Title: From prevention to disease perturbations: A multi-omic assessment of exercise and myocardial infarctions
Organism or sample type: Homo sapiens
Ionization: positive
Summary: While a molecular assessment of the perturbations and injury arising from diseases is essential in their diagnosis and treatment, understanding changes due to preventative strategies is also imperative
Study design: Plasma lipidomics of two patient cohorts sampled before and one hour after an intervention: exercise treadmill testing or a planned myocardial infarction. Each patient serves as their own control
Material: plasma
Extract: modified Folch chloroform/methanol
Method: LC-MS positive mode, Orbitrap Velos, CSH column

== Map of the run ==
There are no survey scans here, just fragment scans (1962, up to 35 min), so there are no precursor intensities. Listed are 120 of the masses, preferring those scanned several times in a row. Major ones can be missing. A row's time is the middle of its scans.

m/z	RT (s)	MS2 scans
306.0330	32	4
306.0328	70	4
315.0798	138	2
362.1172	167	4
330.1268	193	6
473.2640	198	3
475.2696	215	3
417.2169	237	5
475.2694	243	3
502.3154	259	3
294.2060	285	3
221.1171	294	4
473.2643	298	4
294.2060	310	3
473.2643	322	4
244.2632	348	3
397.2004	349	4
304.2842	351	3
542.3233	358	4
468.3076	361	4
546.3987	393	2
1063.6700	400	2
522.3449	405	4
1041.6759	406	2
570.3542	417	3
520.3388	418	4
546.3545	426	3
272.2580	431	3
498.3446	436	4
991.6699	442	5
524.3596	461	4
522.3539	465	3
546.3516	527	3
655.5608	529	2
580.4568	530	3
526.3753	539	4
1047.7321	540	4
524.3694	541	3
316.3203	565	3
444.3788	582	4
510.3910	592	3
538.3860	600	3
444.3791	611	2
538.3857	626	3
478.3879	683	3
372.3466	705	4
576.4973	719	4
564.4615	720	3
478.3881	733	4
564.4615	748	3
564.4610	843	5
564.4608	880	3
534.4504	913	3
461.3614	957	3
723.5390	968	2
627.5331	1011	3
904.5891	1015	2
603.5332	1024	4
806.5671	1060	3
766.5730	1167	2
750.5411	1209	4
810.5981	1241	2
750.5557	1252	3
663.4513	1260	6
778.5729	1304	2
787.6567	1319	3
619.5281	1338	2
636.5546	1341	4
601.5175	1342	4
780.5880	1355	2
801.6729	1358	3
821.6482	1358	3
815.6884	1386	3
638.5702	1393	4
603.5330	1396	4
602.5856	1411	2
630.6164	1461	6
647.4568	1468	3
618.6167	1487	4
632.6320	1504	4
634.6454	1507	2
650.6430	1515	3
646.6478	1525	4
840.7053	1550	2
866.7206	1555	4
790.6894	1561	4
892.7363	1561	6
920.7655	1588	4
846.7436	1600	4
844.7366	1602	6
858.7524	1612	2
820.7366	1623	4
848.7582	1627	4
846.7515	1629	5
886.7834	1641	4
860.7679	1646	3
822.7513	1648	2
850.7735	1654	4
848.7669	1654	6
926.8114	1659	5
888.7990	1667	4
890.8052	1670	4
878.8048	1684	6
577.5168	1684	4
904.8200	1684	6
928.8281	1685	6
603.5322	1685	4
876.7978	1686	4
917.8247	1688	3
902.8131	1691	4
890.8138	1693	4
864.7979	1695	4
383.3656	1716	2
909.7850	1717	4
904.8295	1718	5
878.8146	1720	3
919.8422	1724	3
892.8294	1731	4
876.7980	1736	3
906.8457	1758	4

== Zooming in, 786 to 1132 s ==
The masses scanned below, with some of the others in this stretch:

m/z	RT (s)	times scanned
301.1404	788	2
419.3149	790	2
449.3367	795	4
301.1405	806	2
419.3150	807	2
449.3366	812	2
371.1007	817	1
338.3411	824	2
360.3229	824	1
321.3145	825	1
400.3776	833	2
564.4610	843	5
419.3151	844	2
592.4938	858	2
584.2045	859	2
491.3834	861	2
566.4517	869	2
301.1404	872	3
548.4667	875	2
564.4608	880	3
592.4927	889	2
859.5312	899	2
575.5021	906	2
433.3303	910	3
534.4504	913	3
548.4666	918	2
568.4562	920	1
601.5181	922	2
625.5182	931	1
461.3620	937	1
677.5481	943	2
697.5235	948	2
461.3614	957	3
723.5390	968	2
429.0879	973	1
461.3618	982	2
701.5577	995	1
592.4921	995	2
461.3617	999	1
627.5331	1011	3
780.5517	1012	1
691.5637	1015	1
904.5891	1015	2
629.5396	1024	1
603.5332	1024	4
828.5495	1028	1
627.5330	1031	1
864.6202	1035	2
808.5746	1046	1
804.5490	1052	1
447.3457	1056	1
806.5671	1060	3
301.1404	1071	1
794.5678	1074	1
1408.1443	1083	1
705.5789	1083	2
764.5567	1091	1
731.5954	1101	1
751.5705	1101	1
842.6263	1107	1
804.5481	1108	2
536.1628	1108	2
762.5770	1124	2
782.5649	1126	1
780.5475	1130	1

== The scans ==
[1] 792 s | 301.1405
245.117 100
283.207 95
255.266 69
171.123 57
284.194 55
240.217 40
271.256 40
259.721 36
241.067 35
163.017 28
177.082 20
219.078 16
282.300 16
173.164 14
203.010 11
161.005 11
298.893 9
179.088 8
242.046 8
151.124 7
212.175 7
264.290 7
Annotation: Ion formula probably C16H22NaO4+.

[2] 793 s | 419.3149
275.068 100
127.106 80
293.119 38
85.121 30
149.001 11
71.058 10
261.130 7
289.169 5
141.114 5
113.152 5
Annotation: Ion formula probably C26H43O4+. This scan alone may not settle the call. Much of the strong signal is not assigned to this ion.

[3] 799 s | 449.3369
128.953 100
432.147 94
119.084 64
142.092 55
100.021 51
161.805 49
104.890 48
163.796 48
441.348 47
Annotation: Ion formula probably C26H45N2O4+. This scan alone may not settle the call.

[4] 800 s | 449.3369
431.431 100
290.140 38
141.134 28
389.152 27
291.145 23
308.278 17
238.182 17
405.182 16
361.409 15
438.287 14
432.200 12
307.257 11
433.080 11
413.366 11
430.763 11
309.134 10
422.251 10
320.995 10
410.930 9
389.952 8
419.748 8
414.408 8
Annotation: Ion formula probably C26H45N2O4+. This scan alone may not settle the call. Much of the strong signal is not assigned to this ion.

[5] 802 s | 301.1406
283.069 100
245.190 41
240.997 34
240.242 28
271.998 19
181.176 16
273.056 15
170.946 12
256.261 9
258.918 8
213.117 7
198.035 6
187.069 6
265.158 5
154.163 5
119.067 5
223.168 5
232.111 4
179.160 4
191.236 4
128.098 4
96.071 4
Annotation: Ion formula probably C16H22NaO4+. This scan alone may not settle the call.

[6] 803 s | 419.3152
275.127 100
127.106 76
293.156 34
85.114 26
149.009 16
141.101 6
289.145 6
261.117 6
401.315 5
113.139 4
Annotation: Ion formula probably C26H43O4+. This scan alone may not settle the call. Much of the strong signal is not assigned to this ion.

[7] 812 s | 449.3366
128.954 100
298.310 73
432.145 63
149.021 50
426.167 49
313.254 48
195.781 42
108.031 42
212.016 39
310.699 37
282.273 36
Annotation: Ion formula probably C26H45N2O4+. This scan alone may not settle the call.

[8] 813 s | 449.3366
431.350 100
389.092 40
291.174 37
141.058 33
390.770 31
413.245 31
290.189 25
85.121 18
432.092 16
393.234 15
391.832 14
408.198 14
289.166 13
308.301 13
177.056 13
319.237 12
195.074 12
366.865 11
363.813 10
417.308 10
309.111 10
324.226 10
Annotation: Ion formula probably C26H45N2O4+. This scan alone may not settle the call. Much of the strong signal is not assigned to this ion.

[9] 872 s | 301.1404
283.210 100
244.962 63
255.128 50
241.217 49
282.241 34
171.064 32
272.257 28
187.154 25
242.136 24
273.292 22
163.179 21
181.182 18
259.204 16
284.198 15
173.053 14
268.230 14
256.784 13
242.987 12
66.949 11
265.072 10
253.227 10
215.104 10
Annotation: Ion formula probably C16H22NaO4+.

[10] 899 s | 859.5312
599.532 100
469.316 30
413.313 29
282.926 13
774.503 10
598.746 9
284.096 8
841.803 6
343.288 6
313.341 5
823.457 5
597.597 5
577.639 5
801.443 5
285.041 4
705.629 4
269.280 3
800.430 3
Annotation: C45H80O13P+; most likely C45H79O13P as [M+H]+. No structure assigned. Estimated probability 0.75. Class: Glycerophospholipids. This scan alone may not settle the call.
Peak assignments:
  597.597 = C42H77O+
  469.316 = C26H45O7+

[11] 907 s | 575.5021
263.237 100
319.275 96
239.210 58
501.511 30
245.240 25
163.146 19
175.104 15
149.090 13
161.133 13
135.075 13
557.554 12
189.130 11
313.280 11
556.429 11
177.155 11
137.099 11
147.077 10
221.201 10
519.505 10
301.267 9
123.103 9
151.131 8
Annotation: Ion formula probably C37H67O4+. Much of the strong signal is not assigned to this ion.

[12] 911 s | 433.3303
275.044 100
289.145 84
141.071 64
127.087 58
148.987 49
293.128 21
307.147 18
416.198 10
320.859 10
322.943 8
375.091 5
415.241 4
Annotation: Ion formula probably C27H45O4+. This scan alone may not settle the call. Much of the strong signal is not assigned to this ion.

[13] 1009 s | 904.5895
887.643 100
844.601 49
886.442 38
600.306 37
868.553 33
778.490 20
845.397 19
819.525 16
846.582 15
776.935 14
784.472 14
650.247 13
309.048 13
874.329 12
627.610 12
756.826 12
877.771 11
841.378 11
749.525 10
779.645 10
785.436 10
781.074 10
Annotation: Ion formula probably C47H87NO13P+.

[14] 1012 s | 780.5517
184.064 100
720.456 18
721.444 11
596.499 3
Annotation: Ion formula probably C44H79NO8P+. Estimated probability 0.81. Class: Glycerophospholipids.

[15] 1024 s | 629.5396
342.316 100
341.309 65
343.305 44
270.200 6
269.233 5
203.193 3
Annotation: Ion formula probably C41H71O4+. What was isolated is the M+2 isotope of that ion.

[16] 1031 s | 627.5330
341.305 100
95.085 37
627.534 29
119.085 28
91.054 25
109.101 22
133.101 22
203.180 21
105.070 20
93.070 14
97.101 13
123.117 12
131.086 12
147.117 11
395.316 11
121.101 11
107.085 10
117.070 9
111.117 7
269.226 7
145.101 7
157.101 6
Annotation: Ion formula probably C41H71O4+.
Peak assignments:
  627.534 = precursor
  395.316 = C24H43O4+
  341.305 = C21H41O3+
  269.226 = C20H29+
  203.180 = C15H23+
  157.101 = C12H13+
  147.117 = C11H15+
  145.101 = C11H13+
  133.101 = C10H13+
  131.086 = C10H11+
  123.117 = C9H15+
  121.101 = C9H13+
  119.085 = C9H11+
  117.070 = C9H9+
  111.117 = C8H15+
  109.101 = C8H13+
  107.085 = C8H11+
  105.070 = C8H9+
  97.101 = C7H13+
  95.085 = C7H11+
  93.070 = C7H9+
  91.054 = C7H7+

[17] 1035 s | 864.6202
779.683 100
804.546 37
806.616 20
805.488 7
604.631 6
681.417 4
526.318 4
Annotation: Ion formula probably C46H90NO11S+. This scan alone may not settle the call. Much of the strong signal is not assigned to this ion.

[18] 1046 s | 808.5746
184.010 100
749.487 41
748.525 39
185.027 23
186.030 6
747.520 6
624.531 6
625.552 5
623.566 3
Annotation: Ion formula probably C46H81NO8P+. What was isolated is the M+2 isotope of that ion.

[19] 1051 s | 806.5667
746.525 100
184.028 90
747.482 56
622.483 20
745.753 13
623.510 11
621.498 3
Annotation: C46H81NO8P+; most likely C46H80NO8P as [M+H]+. No structure assigned. This scan alone may not settle the call. Estimated probability 0.73.
Peak assignments:
  746.525 = C44H75O7P+•
  622.483 = C40H64NO4+
  184.028 = C8H9O3P+•

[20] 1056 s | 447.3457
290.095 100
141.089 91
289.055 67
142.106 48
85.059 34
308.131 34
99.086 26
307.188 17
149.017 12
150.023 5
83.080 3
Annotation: Ion formula probably C28H47O4+. This scan alone may not settle the call. Much of the strong signal is not assigned to this ion.

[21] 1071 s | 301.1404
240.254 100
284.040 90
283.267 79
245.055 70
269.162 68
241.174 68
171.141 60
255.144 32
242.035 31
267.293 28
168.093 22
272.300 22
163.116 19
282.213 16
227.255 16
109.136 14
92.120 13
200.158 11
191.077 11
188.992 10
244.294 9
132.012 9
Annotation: Ion formula probably C16H22NaO4+. This scan alone may not settle the call.

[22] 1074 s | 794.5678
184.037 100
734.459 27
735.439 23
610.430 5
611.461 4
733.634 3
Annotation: C45H81NO8P+; most likely C45H80NO8P as [M+H]+. No structure assigned. Estimated probability 0.72. Class: Glycerophospholipids.
Peak assignments:
  611.461 = C32H68O8P+
  184.037 = C4H11NO5P+

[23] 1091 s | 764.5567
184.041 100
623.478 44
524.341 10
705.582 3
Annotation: Ion formula probably C44H79NO7P+.

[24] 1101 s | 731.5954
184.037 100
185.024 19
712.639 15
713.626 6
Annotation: Tentatively the lipid SM 36:2;O2 (C41H81N2O6P, [M+H]+). What was isolated is the M+2 isotope of that ion. Estimated probability 0.60.

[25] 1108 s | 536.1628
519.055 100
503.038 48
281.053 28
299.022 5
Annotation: Reads as siloxane background ion. This scan alone may not settle the call. Estimated probability 0.93.

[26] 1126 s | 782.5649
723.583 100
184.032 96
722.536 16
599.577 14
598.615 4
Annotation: Ion formula probably C44H81NO8P+. This scan alone may not settle the call.

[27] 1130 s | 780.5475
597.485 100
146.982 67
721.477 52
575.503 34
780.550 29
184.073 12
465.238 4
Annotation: C42H80NNaO8P+; most likely C42H80NO8P as [M+Na]+. No structure assigned. Estimated probability 0.83. Class: Glycerophospholipids.
Peak assignments:
  780.550 = precursor
  721.477 = C39H71NaO8P+ (C3H9N lost)
  575.503 = C37H67O4+
  146.982 = C2H5NaO4P+

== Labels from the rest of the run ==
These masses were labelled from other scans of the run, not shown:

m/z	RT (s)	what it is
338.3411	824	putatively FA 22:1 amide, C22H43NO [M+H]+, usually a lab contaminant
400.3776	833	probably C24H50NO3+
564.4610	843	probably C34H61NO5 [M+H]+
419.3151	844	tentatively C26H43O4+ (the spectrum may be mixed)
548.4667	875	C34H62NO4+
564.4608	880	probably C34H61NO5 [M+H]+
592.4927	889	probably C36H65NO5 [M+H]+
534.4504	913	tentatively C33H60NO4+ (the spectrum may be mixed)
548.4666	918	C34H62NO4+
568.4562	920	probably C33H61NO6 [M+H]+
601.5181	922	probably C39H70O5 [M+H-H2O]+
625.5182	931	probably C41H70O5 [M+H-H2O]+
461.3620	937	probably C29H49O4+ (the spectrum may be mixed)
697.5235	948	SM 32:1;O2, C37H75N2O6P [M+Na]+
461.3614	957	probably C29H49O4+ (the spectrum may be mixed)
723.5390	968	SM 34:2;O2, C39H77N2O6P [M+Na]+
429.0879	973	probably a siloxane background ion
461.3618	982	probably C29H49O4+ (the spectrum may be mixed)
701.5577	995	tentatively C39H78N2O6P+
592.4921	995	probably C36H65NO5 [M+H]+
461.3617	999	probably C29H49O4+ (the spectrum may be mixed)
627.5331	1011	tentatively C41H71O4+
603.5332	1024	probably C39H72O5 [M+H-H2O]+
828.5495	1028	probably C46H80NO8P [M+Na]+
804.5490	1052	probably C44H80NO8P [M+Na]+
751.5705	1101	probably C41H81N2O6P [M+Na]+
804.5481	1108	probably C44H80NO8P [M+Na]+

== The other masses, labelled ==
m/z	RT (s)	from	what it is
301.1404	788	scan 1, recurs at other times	tentatively C16H22NaO4+ (perhaps background, or a peak's tail)
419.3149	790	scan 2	tentatively C26H43O4+ (the spectrum may be mixed)
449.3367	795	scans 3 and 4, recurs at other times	tentatively C26H45N2O4+ (perhaps background, or a peak's tail)
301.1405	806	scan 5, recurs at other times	tentatively C16H22NaO4+ (perhaps background, or a peak's tail)
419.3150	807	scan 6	tentatively C26H43O4+ (the spectrum may be mixed)
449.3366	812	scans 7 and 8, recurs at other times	tentatively C26H45N2O4+ (perhaps background, or a peak's tail)
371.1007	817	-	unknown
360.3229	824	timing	probably [M+Na]+ of the molecule that gives 338.3411 (putatively FA 22:1 amide), usually a lab contaminant
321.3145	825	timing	probably [M+H-NH3]+ of the molecule that gives 338.3411 (putatively FA 22:1 amide), usually a lab contaminant
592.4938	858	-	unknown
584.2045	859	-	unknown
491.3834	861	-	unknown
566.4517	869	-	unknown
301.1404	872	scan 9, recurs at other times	tentatively C16H22NaO4+ (perhaps background, or a peak's tail)
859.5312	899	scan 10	probably C45H79O13P [M+H]+
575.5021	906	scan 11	tentatively C37H67O4+ (the spectrum may be mixed)
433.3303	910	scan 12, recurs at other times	tentatively C27H45O4+ (the spectrum may be mixed) (perhaps background, or a peak's tail)
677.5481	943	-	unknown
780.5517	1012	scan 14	tentatively C44H79NO8P+
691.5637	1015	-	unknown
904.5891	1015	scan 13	tentatively C47H87NO13P+
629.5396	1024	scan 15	perhaps an isotope peak of C41H71O4+
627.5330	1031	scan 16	tentatively C41H71O4+
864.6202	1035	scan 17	tentatively C46H90NO11S+ (the spectrum may be mixed)
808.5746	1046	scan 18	perhaps an isotope peak of C46H81NO8P+
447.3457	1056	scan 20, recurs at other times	tentatively C28H47O4+ (the spectrum may be mixed) (perhaps background, or a peak's tail)
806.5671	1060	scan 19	probably C46H80NO8P [M+H]+
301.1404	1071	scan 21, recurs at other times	tentatively C16H22NaO4+ (perhaps background, or a peak's tail)
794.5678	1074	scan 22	probably C45H80NO8P [M+H]+
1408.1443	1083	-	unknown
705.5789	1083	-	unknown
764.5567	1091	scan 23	tentatively C44H79NO7P+
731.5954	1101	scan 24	perhaps an isotope peak of C41H82N2O6P+
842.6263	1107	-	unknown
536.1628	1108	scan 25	probably a siloxane background ion
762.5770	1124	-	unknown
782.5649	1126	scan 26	tentatively C44H81NO8P+
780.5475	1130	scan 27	probably C42H80NO8P [M+Na]+

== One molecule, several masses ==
- At 824 s, 3 masses probably come from one molecule, putatively FA 22:1 amide (C22H43NO), usually a lab contaminant: 338.3411 [M+H]+, 360.3229 [M+Na]+ and 321.3145 [M+H-NH3]+.